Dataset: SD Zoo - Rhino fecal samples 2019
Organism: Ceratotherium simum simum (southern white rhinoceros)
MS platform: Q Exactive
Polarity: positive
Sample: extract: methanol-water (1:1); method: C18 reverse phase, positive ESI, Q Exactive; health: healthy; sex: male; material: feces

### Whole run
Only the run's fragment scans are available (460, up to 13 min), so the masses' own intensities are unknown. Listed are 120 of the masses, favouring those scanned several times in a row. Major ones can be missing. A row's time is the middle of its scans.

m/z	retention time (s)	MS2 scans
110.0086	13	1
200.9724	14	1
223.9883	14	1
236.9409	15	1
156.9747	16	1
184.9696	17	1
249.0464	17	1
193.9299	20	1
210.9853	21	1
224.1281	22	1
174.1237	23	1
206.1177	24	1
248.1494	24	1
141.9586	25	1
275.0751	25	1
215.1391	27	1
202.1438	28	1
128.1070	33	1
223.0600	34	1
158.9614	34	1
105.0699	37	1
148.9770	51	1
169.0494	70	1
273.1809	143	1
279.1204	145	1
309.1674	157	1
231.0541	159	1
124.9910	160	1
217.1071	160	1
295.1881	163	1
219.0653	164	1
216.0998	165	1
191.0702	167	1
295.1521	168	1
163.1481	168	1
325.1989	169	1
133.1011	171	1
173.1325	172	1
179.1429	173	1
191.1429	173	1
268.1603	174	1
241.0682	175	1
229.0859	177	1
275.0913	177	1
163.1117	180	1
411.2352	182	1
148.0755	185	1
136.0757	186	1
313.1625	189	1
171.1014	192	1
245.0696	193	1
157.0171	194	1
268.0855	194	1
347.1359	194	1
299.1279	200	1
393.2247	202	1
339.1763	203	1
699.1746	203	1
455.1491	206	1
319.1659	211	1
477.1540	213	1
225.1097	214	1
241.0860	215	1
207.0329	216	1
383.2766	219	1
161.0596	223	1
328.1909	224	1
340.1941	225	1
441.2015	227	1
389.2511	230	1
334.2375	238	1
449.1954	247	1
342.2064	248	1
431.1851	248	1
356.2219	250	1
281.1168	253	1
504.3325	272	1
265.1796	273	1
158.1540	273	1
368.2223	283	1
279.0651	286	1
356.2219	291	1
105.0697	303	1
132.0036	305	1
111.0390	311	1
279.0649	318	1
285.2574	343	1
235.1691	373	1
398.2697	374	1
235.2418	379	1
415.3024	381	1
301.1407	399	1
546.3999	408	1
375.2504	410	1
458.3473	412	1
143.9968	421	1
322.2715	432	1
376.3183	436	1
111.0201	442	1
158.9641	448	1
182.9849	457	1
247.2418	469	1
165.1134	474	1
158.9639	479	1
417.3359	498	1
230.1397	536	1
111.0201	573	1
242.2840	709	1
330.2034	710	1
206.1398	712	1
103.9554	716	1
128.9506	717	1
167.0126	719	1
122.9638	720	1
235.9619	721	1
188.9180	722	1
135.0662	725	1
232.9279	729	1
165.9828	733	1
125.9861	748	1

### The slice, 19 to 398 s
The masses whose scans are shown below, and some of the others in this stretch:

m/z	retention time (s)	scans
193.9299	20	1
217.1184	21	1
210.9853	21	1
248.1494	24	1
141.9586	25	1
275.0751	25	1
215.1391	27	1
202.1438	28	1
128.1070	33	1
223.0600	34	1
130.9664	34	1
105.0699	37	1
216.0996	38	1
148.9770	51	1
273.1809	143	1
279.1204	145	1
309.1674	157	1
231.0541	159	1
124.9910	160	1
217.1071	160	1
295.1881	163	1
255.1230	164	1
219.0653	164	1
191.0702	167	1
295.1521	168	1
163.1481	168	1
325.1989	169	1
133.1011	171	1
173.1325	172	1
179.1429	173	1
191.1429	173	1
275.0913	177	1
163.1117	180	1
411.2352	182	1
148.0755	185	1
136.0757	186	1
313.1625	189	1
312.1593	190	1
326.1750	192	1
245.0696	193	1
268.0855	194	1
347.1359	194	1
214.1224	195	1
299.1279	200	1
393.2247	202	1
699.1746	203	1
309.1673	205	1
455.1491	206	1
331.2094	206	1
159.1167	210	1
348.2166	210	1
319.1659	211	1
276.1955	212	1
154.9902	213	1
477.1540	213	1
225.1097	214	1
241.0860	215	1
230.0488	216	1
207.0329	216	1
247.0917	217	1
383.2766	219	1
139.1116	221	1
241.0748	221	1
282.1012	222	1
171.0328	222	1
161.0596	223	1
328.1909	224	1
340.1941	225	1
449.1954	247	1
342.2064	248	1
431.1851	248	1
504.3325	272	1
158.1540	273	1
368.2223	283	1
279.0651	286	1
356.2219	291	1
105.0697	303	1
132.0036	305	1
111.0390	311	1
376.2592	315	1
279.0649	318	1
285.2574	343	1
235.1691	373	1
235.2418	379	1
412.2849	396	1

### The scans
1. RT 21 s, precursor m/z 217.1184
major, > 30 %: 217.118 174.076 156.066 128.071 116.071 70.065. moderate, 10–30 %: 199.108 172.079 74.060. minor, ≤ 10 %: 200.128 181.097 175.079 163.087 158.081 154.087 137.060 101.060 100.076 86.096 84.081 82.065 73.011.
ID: Likely formula C9H16N2O4 ([M+H]+, ion C9H17N2O4+). Likely class: Carboxylic acids and derivatives.
Candidates for C9H16N2O4 [M+H]+, with the chance of each:
1-[2-(2-aminoethoxy)acetyl]pyrrolidine-2-carboxylic acid, NCCOCC(=O)N1CCCC1C(=O)O 10%
CC(N)C(O)C(=O)N1CCCC1C(=O)O (in silico) 5%
something else 85%
Fragment ions:
217.118 precursor
199.108 C9H15N2O3+ (H2O lost)
181.097 C9H13N2O2+ (2 H2O lost)
174.076 C7H12NO4+ (C2H5N lost)
163.087 C9H11N2O+ (3 H2O lost)
158.081 C7H12NO3+ (C2H5NO lost)
156.066 C7H10NO3+ (C2H7NO lost)
154.087 C8H12NO2+ (CH5NO2 lost)
137.060 C8H9O2+
128.071 C6H10NO2+ (C3H7NO2 lost)
116.071 C5H10NO2+
101.060 C5H9O2+
100.076 C5H10NO+
86.096 C5H12N+
84.081 C5H10N+
82.065 C5H8N+
74.060 C3H8NO+
70.065 C4H8N+

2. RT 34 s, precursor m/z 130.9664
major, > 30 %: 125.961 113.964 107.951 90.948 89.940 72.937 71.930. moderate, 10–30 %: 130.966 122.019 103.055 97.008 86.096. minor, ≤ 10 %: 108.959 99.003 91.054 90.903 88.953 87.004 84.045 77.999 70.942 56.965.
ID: Probably not a sample metabolite as such: iron adduct ion, FeC2H5NO2+.

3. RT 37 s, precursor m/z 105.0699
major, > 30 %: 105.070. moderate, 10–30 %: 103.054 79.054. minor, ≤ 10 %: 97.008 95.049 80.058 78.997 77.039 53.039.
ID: Composition C8H9+; not identified further.

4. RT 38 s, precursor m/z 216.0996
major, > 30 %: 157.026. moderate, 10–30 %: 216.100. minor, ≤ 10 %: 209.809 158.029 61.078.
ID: Ion formula probably C11H15NNaO2+.
Fragment ions:
216.100 precursor
157.026 C8H6NaO2+ (C3H9N lost)

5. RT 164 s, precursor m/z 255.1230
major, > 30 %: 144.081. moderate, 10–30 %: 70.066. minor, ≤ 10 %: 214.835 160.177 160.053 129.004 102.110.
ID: By mass alone: 144.081 C10H10N+, 70.066 C4H8N+.

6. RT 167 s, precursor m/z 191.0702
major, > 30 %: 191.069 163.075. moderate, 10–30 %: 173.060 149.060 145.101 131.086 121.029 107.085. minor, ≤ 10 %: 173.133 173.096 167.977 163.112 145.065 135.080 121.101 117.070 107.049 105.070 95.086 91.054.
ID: Composition C11H11O3+; not identified further.
Fragment ions:
191.069 precursor
173.060 C11H9O2+ (H2O lost)
163.075 C10H11O2+ (CO lost)
149.060 C9H9O2+ (C2H2O lost)
145.065 C10H9O+ (CH2O2 lost)
135.080 C9H11O+ (C2O2 lost)
121.029 C7H5O2+ (C4H6O lost)
117.070 C9H9+ (C2H2O3 lost)
107.085 C8H11+ (C3O3 lost)
107.049 C7H7O+ (C4H4O2 lost)
105.070 C8H9+ (C3H2O3 lost)
91.054 C7H7+

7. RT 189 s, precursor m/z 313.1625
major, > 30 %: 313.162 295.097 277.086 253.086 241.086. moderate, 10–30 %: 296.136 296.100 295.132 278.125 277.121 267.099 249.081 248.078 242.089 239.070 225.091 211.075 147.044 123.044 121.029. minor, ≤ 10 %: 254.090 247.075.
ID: Composition C19H22NO3+; not identified further. What was isolated is the M+1 isotope of that ion.

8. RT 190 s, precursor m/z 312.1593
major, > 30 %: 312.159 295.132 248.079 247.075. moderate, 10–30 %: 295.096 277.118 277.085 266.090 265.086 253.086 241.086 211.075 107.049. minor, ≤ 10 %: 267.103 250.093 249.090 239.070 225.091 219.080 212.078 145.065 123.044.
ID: Likely formula C19H18O3 ([M+NH4]+, ion C19H22NO3+).

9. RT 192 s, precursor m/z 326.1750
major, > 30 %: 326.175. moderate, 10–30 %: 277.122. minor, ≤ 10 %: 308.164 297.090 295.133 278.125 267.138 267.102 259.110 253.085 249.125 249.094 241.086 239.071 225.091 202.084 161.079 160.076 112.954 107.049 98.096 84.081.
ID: Composition C20H24NO3+; not identified further.
Fragment ions:
326.175 precursor
308.164 C20H22NO2+ (H2O lost)
295.133 C19H19O3+ (CH5N lost)
277.122 C19H17O2+
267.138 C18H19O2+ (C2H5NO lost)
267.102 C17H15O3+ (C3H9N lost)
253.085 C16H13O3+ (C4H11N lost)
241.086 C15H13O3+ (C5H11N lost)
239.071 C15H11O3+ (C5H13N lost)
225.091 C15H13O2+
160.076 C10H10NO+
107.049 C7H7O+
98.096 C6H12N+
84.081 C5H10N+

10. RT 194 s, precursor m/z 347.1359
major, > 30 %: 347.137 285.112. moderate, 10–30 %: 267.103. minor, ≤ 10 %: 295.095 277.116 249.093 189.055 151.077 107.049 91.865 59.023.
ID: Tentatively O=C(CCc1ccc(O)cc1)NCCc1c[nH]c2ccc(O)cc12 (C19H20N2O3, [M+Na]+). Another ion of the same compound would help confirm this.
Fragment ions:
347.137 precursor
285.112 C18H16NNaO+•
267.103 C17H15O3+ (C2H5N2Na lost)
189.055 C11H9O3+
107.049 C7H7O+

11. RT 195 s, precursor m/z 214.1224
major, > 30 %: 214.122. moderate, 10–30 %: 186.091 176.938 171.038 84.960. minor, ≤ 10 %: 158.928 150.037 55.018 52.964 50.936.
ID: Likely formula C14H15NO ([M+H]+, ion C14H16NO+).

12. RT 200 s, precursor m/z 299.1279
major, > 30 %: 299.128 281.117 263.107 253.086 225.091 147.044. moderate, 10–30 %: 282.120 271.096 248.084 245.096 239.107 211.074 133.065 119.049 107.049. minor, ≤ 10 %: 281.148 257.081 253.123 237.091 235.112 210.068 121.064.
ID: [M+H]+ of C18H18O4, probably Enterolactone, O=C1OCC(Cc2cccc(O)c2)C1Cc1cccc(O)c1.
Candidates for C18H18O4 [M+H]+, with the chance of each:
Enterolactone, O=C1OCC(Cc2cccc(O)c2)C1Cc1cccc(O)c1 73%
something else 27%
Fragment ions:
299.128 precursor
281.117 C18H17O3+ (H2O lost)
271.096 C16H15O4+ (C2H4 lost)
263.107 C18H15O2+ (2 H2O lost)
257.081 C15H13O4+ (C3H6 lost)
253.123 C17H17O2+ (CH2O2 lost)
253.086 C16H13O3+ (C2H6O lost)
248.084 C17H12O2+•
245.096 C18H13O+ (3 H2O lost)
239.107 C16H15O2+ (C2H4O2 lost)
237.091 C16H13O2+ (C2H6O2 lost)
235.112 C17H15O+ (CH2O2 + H2O lost)
225.091 C15H13O2+ (C3H6O2 lost)
147.044 C9H7O2+
133.065 C9H9O+
121.064 C8H9O+
119.049 C8H7O+
107.049 C7H7O+ (*Cc1cccc(O)c1)

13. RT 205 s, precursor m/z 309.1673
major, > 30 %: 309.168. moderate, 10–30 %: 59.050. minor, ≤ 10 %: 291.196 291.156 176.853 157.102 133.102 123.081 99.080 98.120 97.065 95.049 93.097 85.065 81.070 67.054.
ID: Ion formula probably C15H26NaO5+. The call may need more than this one scan.
Fragment ions:
309.168 precursor
157.102 C12H13+
133.102 C10H13+
123.081 C8H11O+
99.080 C6H11O+
97.065 C6H9O+
95.049 C6H7O+
85.065 C5H9O+
81.070 C6H9+
67.054 C5H7+
59.050 C3H7O+

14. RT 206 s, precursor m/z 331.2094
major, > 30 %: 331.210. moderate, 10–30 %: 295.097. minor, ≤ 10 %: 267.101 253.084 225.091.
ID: Composition C15H32NaO6+; not identified further. Another ion of the same compound would help confirm this.

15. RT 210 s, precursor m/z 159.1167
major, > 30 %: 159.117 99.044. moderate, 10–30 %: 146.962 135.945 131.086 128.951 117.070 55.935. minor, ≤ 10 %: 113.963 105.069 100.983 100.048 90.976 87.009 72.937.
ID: Composition C12H15+; not identified further. A better scan would help confirm this. Much of the strong signal is not assigned to this ion.

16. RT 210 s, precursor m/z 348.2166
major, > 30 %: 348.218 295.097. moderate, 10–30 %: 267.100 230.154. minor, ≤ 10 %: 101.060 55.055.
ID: Ion formula probably C20H30NO4+. A better scan would help confirm this.

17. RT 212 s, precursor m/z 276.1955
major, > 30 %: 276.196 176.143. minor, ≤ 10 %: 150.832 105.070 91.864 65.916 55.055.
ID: Ion formula probably C17H26NO2+. A better scan would help confirm this.
Fragment ions:
276.196 precursor
176.143 C12H18N+
105.070 C8H9+
55.055 C4H7+

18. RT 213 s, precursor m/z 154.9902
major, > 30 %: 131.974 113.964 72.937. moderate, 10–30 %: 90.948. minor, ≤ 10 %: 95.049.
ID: Reads as inorganic or metal-containing ion.

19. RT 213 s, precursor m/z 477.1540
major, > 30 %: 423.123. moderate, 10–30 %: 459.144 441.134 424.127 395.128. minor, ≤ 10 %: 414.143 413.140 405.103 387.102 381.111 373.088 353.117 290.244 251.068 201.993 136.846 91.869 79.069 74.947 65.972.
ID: Likely formula C27H24O8 ([M+H]+, ion C27H25O8+).
Fragment ions:
459.144 C27H23O7+ (H2O lost)
441.134 C27H21O6+ (2 H2O lost)
423.123 C27H19O5+ (3 H2O lost)
413.140 C26H21O5+ (CH2O2 + H2O lost)
395.128 C26H19O4+
387.102 C27H15O3+
381.111 C25H17O4+

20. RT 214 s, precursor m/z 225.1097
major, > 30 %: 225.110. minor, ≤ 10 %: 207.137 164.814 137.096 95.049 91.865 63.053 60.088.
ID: Ion formula probably C10H18NaO4+. A better scan would help confirm this.

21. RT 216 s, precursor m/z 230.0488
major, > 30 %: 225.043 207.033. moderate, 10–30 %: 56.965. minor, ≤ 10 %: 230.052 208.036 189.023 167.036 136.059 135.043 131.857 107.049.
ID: Reads as siloxane background ion.

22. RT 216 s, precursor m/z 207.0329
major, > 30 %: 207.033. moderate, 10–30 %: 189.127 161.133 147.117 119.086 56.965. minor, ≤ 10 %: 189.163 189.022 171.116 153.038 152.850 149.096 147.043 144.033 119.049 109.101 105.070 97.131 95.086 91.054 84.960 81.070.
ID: Mass differences fit H2O to 189.022. By mass alone: 91.054 C7H7+, 81.070 C6H9+.

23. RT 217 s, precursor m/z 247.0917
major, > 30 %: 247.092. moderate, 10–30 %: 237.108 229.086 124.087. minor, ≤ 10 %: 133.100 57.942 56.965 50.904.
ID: Reads as siloxane background ion. A better scan would help confirm this.

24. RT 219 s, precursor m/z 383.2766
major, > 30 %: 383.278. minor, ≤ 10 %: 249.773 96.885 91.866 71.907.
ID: Ion formula probably C20H40NaO5+. A better scan would help confirm this.

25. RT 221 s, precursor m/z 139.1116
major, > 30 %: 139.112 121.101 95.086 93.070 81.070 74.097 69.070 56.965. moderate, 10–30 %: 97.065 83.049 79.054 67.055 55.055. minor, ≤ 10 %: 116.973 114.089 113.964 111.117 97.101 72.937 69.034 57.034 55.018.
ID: Composition C9H15O+; not identified further.
Candidates, with the chance of each:
Trans,cis-2,6-Nonadienal, CCC=CCCC=CC=O as [M+H]+ 10%
4-Hydroxynonenal, CCCCCC(O)C=CC=O as [M+H-H2O]+ 5%
2-prop-2-enylcyclohexan-1-one, C=CCC1CCCCC1=O as [M+H]+ 3%
something else 82%
Fragment ions:
139.112 precursor
121.101 C9H13+ (H2O lost)
111.117 C8H15+ (CO lost)
97.101 C7H13+ (C2H2O lost)
97.065 C6H9O+ (C3H6 lost)
95.086 C7H11+ (C2H4O lost)
93.070 C7H9+ (C2H6O lost)
83.049 C5H7O+ (C4H8 lost)
81.070 C6H9+ (C3H6O lost)
79.054 C6H7+ (C3H8O lost)
69.070 C5H9+ (C4H6O lost)
69.034 C4H5O+ (C5H10 lost)
67.055 C5H7+ (C4H8O lost)
55.055 C4H7+ (C5H8O lost)
55.018 C3H3O+ (C6H12 lost)

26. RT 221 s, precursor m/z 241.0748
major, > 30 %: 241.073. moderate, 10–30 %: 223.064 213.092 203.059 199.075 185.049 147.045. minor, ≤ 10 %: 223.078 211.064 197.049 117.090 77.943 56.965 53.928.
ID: Mass differences fit H2O to 223.064, CH2O to 211.064.

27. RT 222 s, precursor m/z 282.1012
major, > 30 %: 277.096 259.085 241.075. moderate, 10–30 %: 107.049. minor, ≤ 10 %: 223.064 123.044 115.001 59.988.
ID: Reads as metal adduct ion.

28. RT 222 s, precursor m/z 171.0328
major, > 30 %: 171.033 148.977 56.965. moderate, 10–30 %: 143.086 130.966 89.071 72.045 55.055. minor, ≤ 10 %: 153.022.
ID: Mass differences fit H2O to 153.022.

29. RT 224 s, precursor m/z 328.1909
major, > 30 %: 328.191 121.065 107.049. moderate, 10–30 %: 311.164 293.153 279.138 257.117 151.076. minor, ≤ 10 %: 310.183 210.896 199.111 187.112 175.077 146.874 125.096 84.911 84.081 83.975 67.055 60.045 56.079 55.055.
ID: Composition C20H26NO3+; not identified further.
Fragment ions:
328.191 precursor
311.164 C20H23O3+ (NH3 lost)
293.153 C20H21O2+ (H2O + NH3 lost)
279.138 C19H19O2+
257.117 C16H17O3+ (C4H9N lost)
187.112 C13H15O+
151.076 C9H11O2+
125.096 C8H13O+
121.065 C8H9O+
107.049 C7H7O+
84.081 C5H10N+
67.055 C5H7+
60.045 C2H6NO+
55.055 C4H7+

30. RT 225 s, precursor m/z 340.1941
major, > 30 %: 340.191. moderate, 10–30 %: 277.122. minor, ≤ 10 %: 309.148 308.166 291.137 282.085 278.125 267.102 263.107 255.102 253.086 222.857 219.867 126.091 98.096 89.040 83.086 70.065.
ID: By mass alone: 126.091 C7H12NO+, 98.096 C6H12N+, 83.086 C6H11+, 70.065 C4H8N+.

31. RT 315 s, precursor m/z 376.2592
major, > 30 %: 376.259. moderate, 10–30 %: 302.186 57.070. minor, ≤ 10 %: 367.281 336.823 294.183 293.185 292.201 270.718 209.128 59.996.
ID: [M+H]+ of C21H33N3O3, probably CC(C)(C)C(=O)Nc1cc(NC(=O)C(C)(C)C)cc(NC(=O)C(C)(C)C)c1.
Candidates for C21H33N3O3 [M+H]+, with the chance of each:
CC(C)(C)C(=O)Nc1cc(NC(=O)C(C)(C)C)cc(NC(=O)C(C)(C)C)c1 74%
something else 26%
Fragment ions:
376.259 precursor
302.186 C17H24N3O2+ (C4H10O lost)
292.201 C16H26N3O2+ (*Nc1cc(NC(=O)C(C)(C)C)cc(NC(=O)C(C)(C)C)c1)
209.128 C11H17N2O2+
57.070 C4H9+ (*C(C)(C)C)

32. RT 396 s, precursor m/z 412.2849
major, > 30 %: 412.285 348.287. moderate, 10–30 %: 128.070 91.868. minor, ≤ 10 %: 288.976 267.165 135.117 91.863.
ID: Likely formula C21H43NO3S ([M+Na]+, ion C21H43NNaO3S+). Another ion of the same compound would help confirm this.
Fragment ions:
412.285 precursor
348.287 C20H39NNaO2+ (CH4OS lost)
135.117 C10H15+
128.070 C6H10NO2+

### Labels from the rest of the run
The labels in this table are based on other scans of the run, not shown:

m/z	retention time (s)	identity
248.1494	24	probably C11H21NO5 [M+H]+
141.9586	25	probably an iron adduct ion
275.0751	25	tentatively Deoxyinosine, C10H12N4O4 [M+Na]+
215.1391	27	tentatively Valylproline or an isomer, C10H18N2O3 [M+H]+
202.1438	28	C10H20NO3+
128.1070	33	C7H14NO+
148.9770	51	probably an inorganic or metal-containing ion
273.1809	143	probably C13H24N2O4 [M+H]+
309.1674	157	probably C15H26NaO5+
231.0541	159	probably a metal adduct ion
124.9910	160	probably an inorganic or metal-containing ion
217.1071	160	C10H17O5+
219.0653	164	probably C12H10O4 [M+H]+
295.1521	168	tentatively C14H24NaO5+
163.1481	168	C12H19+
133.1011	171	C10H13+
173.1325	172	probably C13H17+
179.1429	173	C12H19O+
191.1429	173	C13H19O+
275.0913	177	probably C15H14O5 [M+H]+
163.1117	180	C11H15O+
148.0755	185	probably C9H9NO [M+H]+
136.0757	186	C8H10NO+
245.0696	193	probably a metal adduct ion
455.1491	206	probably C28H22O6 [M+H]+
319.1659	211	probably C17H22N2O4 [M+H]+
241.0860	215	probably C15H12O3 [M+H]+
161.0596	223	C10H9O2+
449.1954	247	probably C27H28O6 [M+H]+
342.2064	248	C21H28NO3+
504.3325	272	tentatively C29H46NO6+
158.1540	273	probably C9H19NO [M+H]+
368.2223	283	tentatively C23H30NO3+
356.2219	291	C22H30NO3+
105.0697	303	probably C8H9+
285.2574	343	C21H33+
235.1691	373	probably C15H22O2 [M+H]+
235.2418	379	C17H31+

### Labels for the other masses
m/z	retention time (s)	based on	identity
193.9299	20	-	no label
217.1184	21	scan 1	probably C9H16N2O4 [M+H]+
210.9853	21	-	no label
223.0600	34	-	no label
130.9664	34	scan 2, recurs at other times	probably an iron adduct ion (perhaps background, or a peak's tail)
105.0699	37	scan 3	probably C8H9+
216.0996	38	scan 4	tentatively C11H15NNaO2+
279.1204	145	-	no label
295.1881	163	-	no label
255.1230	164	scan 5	no label
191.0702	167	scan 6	C11H11O3+
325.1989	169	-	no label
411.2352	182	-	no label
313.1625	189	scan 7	perhaps an isotope peak of C19H22NO3+
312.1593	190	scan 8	probably C19H18O3 [M+NH4]+
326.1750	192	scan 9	C20H24NO3+
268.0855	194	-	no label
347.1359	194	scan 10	tentatively O=C(CCc1ccc(O)cc1)NCCc1c[nH]c2ccc(O)cc12, C19H20N2O3 [M+Na]+
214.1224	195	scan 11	probably C14H15NO [M+H]+
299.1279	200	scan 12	likely Enterolactone, C18H18O4 [M+H]+
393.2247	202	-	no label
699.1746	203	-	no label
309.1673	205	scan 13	tentatively C15H26NaO5+
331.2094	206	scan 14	probably C15H32NaO6+
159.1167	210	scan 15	probably C12H15+ (the spectrum may be mixed)
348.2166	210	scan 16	tentatively C20H30NO4+
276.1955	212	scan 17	tentatively C17H26NO2+
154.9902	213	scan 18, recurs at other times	probably an inorganic or metal-containing ion (perhaps background, or a peak's tail)
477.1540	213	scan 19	probably C27H24O8 [M+H]+
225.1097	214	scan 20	tentatively C10H18NaO4+
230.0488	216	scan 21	probably a siloxane background ion
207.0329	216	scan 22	no label
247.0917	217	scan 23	probably a siloxane background ion
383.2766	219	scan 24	tentatively C20H40NaO5+
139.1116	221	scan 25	C9H15O+
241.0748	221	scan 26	no label
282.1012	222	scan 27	probably a metal adduct ion
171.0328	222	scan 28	no label
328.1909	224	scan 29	C20H26NO3+
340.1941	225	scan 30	no label
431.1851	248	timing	probably [M+H-H2O]+ of the molecule that gives 449.1954 (C27H28O6)
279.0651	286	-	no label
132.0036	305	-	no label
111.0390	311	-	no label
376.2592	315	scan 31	likely CC(C)(C)C(=O)Nc1cc(NC(=O)C(C)(C)C)cc(NC(=O)C(C)(C)C)c1, C21H33N3O3 [M+H]+, usually a lab contaminant
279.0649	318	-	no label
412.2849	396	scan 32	probably C21H43NO3S [M+Na]+

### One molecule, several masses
- At 247 s, 2 masses probably come from one molecule, C27H28O6: 449.1954 [M+H]+ and 431.1851 [M+H-H2O]+.